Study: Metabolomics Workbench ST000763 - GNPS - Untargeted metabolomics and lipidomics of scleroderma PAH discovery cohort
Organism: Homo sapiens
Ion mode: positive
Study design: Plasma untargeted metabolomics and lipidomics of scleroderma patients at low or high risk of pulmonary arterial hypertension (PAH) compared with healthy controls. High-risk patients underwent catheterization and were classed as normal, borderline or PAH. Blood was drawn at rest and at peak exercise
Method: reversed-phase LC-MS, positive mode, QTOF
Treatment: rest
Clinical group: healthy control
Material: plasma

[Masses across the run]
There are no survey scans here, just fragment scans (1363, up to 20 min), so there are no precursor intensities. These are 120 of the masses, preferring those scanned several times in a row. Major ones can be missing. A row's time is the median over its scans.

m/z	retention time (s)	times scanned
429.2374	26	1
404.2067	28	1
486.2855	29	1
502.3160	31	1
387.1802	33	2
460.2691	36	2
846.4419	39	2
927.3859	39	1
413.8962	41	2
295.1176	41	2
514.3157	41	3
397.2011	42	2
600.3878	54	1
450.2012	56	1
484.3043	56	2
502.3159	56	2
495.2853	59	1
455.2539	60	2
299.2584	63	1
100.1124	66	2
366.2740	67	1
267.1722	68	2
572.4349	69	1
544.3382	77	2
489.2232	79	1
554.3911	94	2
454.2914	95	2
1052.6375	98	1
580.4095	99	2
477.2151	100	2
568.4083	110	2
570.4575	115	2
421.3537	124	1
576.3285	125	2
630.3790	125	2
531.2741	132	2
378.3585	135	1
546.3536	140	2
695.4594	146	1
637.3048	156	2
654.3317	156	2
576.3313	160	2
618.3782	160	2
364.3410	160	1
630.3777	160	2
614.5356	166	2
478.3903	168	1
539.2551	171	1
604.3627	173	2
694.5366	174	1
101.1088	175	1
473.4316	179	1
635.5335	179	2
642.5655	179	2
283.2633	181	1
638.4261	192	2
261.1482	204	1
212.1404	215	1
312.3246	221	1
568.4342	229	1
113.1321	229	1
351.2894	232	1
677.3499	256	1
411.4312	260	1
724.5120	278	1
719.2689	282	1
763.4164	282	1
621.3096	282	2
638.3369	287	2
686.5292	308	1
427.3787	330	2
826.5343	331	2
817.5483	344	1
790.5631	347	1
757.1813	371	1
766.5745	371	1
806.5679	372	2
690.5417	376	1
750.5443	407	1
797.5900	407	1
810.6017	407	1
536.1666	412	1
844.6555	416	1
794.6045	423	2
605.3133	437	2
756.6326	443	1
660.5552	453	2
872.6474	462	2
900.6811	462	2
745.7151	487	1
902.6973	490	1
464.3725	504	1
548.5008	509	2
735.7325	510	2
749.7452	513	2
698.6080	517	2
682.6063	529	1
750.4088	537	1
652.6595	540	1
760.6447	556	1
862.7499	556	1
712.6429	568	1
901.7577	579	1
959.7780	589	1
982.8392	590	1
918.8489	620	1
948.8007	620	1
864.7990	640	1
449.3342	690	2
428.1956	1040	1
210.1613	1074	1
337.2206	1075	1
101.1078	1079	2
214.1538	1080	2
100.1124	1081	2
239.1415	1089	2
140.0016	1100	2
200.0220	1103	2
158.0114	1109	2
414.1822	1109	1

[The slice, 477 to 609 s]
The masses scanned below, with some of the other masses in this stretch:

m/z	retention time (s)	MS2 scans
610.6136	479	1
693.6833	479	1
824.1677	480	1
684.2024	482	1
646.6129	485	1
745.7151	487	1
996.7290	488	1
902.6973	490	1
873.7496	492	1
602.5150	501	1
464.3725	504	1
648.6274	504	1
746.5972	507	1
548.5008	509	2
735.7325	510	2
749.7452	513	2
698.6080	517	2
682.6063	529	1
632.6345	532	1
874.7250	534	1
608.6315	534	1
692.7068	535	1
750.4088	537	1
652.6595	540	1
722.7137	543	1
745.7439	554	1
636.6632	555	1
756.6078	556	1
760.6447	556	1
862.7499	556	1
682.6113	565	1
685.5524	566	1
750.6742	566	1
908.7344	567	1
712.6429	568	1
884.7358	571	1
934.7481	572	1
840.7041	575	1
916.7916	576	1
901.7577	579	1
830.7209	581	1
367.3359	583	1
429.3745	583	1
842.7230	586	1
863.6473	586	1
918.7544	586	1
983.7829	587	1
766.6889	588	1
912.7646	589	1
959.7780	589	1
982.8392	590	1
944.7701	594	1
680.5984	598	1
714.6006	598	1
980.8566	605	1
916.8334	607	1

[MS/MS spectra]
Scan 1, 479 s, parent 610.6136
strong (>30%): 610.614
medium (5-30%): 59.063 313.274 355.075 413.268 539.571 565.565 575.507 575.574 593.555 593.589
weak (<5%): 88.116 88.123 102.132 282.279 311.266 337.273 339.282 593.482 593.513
Mass differences fit NH3 to 593.589, H2O + NH3 to 575.574. No confident formula. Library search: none.

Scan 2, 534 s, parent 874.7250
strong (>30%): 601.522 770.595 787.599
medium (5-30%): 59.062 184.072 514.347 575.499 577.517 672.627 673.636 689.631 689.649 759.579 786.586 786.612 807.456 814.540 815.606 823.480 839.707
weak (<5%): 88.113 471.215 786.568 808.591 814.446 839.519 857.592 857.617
Best ion formula, uncertain: C50H101NO8P+.

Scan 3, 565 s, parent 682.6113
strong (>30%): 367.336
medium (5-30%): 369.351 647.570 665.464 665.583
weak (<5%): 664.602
Probably CE 18:2;O, C45H76O3, as [M+NH4]+.
Peaks:
665.583 = C45H77O3+ (NH3 lost)
664.602 = C45H78NO2+ (H2O lost)
369.351 = C27H45+
367.336 = C27H43+

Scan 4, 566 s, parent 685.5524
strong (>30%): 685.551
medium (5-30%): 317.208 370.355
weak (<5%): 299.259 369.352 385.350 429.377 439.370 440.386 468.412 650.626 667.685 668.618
[M+Na]+ of C45H74O3; a weak lead is CCCc1oc(CCCCCCCCC(=O)OC2CCC3(C)C(=CCC4C3CCC3(C)C(C(C)CCCC(C)C)CCC43)C2)c(C)c1C or something close to it. Another ion of the same compound would help confirm this.
Peaks:
685.551 = C45H74NaO3+ precursor
369.352 = C27H45+
317.208 = C18H30NaO3+
299.259 = C18H35O3+

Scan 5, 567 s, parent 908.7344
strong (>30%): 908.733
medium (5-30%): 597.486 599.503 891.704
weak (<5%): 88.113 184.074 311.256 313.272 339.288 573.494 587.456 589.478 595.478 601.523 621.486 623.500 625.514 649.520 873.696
C57H98NO7+; most likely C57H94O7 as [M+NH4]+. No structure assigned. Likely class: Glycerolipids.
Peaks:
908.733 = C57H98NO7+ precursor
891.704 = C57H95O7+ (NH3 lost)
873.696 = C57H93O6+ (H2O + NH3 lost)
649.520 = C43H69O4+
623.500 = C41H67O4+
621.486 = C41H65O4+
599.503 = C39H67O4+
597.486 = C39H65O4+
339.288 = C21H39O3+
313.272 = C19H37O3+

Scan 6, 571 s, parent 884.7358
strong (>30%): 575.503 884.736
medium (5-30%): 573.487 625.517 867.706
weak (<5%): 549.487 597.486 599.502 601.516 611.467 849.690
Best ion formula, uncertain: C55H98NO7+.
Peaks:
884.736 = C55H98NO7+ precursor
867.706 = C55H95O7+ (NH3 lost)
625.517 = C41H69O4+
611.467 = C39H63O5+
597.486 = C39H65O4+
575.503 = C37H67O4+
573.487 = C37H65O4+
549.487 = C35H65O4+

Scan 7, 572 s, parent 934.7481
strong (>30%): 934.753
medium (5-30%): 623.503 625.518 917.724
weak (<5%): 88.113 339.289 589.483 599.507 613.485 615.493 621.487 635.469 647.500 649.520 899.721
C59H100NO7+; most likely C59H96O7 as [M+NH4]+. No structure assigned. Likely class: Glycerolipids.
Peaks:
934.753 = C59H100NO7+ precursor
917.724 = C59H97O7+ (NH3 lost)
649.520 = C43H69O4+
647.500 = C43H67O4+
635.469 = C41H63O5+
625.518 = C41H69O4+
623.503 = C41H67O4+
621.487 = C41H65O4+
613.485 = C39H65O5+
339.289 = C21H39O3+

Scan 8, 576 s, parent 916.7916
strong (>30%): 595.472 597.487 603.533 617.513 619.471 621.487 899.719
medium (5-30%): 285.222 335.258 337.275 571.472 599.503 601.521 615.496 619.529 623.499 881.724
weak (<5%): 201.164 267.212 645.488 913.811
Ion formula C57H106NO7+; adduct and structure open.

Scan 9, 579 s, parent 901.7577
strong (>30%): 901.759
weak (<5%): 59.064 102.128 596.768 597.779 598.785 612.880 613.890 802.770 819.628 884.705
Best ion formula, uncertain: C55H101N2O7+. Another ion of the same compound would help confirm this.

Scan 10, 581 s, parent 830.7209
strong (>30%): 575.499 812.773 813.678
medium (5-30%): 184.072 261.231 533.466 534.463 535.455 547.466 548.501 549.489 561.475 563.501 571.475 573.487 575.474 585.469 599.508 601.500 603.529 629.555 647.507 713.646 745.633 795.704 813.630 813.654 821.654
Ion formula C52H96NO6+; adduct and structure open. A better scan would help confirm this.

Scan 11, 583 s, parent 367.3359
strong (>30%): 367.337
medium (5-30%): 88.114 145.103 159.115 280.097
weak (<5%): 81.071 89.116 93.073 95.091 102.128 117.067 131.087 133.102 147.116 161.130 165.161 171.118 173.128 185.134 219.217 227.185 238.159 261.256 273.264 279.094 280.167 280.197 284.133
Best ion formula, uncertain: C27H43+.

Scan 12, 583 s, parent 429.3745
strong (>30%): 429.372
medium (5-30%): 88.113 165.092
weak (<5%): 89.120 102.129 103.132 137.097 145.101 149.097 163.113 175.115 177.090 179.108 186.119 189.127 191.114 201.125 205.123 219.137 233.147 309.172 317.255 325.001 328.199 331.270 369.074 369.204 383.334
Best ion formula, uncertain: C29H49O2+.
Peaks:
429.372 = C29H49O2+ precursor
383.334 = C27H43O+ (C2H6O lost)
219.137 = C14H19O2+
205.123 = C13H17O2+
189.127 = C13H17O+
165.092 = C10H13O2+
163.113 = C11H15O+
149.097 = C10H13O+
145.101 = C11H13+
137.097 = C9H13O+

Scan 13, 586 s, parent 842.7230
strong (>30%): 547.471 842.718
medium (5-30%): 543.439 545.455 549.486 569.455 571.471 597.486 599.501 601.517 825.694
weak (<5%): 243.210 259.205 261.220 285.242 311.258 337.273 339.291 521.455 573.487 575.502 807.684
Lipid: TG 50:5 (C53H92O6, [M+NH4]+).
Peaks:
842.718 = C53H96NO6+ precursor
825.694 = C53H93O6+ (NH3 lost)
807.684 = C53H91O5+ (H2O + NH3 lost)
601.517 = C39H69O4+
599.501 = C39H67O4+
597.486 = C39H65O4+
575.502 = C37H67O4+
573.487 = C37H65O4+
571.471 = C37H63O4+
569.455 = C37H61O4+
549.486 = C35H65O4+
547.471 = C35H63O4+
545.455 = C35H61O4+
543.439 = C35H59O4+
521.455 = C33H61O4+
337.273 = C21H37O3+
311.258 = C19H35O3+
285.242 = C17H33O3+
261.220 = C18H29O+
259.205 = C18H27O+
243.210 = C18H27+

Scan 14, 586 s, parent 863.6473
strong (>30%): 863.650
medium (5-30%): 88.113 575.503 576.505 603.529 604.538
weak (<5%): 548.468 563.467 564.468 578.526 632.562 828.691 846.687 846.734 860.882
Elutes with scan 13, and the two masses fit one molecule, C53H92O6, as [M+NH4]+ there and [M+K]+ here. The ion is then C53H92KO6+.
Peaks:
863.650 = C53H92KO6+ precursor
604.538 = C41H73K+•
603.529 = C41H72K+
576.505 = C39H69K+•
575.503 = C37H67O4+
563.467 = C35H63O5+

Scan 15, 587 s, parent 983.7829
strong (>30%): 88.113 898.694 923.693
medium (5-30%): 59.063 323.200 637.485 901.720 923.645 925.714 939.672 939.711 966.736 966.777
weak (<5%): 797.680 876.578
Best ion formula, uncertain: C63H103N2O6+. Another ion of the same compound would help confirm this.
Peaks:
925.714 = C60H95NO6+•
923.693 = C60H93NO6+•
901.720 = C61H93N2O3+
898.694 = C58H92NO6+ (C5H11N lost)
637.485 = C41H65O5+
323.200 = C22H27O2+
88.113 = C5H14N+

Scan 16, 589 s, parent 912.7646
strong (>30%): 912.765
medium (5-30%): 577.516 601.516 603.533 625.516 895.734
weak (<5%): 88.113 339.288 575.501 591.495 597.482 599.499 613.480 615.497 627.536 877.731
Best ion formula, uncertain: C57H102NO7+.
Peaks:
912.765 = C57H102NO7+ precursor
895.734 = C57H99O7+ (NH3 lost)
877.731 = C57H97O6+ (H2O + NH3 lost)
625.516 = C41H69O4+
613.480 = C39H65O5+
603.533 = C39H71O4+
601.516 = C39H69O4+
591.495 = C37H67O5+
577.516 = C37H69O4+
575.501 = C37H67O4+
339.288 = C21H39O3+

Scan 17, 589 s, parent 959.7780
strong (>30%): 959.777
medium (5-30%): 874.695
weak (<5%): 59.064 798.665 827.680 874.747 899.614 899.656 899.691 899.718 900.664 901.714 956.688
Best ion formula, uncertain: C61H103N2O6+. Another ion of the same compound would help confirm this.
Peaks:
959.777 = C61H103N2O6+ precursor
901.714 = C58H95NO6+•
874.695 = C56H92NO6+ (C5H11N lost)
827.680 = C58H87N2O+
798.665 = C50H88NO6+

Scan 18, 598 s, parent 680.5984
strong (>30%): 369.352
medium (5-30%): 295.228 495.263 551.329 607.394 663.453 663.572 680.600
C45H78NO3+; most likely C45H74O3 as [M+NH4]+. No structure assigned. Likely class: Steroids and steroid derivatives.
Peaks:
680.600 = C45H78NO3+ precursor
663.572 = C45H75O3+ (NH3 lost)
369.352 = C27H45+
295.228 = C18H31O3+

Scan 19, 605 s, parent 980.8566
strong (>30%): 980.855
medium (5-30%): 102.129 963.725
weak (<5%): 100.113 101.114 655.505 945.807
Small ions: 102.129 C6H16N+, 100.113 C6H14N+. No confident formula. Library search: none.

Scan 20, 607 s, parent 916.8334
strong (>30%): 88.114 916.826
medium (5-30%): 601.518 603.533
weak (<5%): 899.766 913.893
Ion formula C58H110NO6+; adduct and structure open.

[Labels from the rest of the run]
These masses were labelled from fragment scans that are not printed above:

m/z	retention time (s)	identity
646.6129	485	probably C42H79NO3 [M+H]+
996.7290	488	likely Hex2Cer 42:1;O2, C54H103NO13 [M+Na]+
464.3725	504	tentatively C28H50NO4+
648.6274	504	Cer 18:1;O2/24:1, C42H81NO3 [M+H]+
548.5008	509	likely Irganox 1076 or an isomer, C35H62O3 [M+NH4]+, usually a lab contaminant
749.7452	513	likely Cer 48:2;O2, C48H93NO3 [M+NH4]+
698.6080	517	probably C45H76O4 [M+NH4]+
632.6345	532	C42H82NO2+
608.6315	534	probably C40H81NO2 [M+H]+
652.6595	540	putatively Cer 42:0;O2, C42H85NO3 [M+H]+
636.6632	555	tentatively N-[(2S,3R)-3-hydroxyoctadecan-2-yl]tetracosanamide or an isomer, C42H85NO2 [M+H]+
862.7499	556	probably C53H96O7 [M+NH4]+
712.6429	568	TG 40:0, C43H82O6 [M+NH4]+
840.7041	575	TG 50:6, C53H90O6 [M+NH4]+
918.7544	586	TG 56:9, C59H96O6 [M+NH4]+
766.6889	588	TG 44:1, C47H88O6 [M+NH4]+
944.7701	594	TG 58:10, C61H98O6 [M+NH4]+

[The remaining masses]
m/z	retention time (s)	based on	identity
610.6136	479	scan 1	no label
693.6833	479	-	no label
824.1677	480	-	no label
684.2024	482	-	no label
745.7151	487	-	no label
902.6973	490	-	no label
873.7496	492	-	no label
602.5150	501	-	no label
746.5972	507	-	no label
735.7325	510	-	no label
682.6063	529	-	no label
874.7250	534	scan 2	tentatively C50H101NO8P+
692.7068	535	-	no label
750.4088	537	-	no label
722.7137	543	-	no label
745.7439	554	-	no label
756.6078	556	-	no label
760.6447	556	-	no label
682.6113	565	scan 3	likely CE 18:2;O, C45H76O3 [M+NH4]+
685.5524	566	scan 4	tentatively CCCc1oc(CCCCCCCCC(=O)OC2CCC3(C)C(=CCC4C3CCC3(C)C(C(C)CCCC(C)C)CCC43)C2)c(C)c1C or an isomer, C45H74O3 [M+Na]+
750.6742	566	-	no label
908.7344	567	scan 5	probably C57H94O7 [M+NH4]+
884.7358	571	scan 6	tentatively C55H98NO7+
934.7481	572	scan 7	probably C59H96O7 [M+NH4]+
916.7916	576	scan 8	probably C57H106NO7+
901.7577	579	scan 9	tentatively C55H101N2O7+
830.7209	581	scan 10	probably C52H96NO6+
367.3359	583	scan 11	tentatively C27H43+
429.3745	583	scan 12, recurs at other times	tentatively C29H49O2+ (perhaps background, or a peak's tail)
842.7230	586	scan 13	TG 50:5, C53H92O6 [M+NH4]+
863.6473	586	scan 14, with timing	probably [M+K]+ of the molecule that gives 842.7230 (TG 50:5)
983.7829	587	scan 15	tentatively C63H103N2O6+
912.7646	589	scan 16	tentatively C57H102NO7+
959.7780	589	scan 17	tentatively C61H103N2O6+
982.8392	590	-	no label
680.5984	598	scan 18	probably C45H74O3 [M+NH4]+
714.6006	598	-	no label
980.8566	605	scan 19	no label
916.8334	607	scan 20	probably C58H110NO6+

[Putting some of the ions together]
- At 586 s, 2 masses probably come from one molecule, TG 50:5 (C53H92O6): 842.7230 [M+NH4]+ and 863.6473 [M+K]+.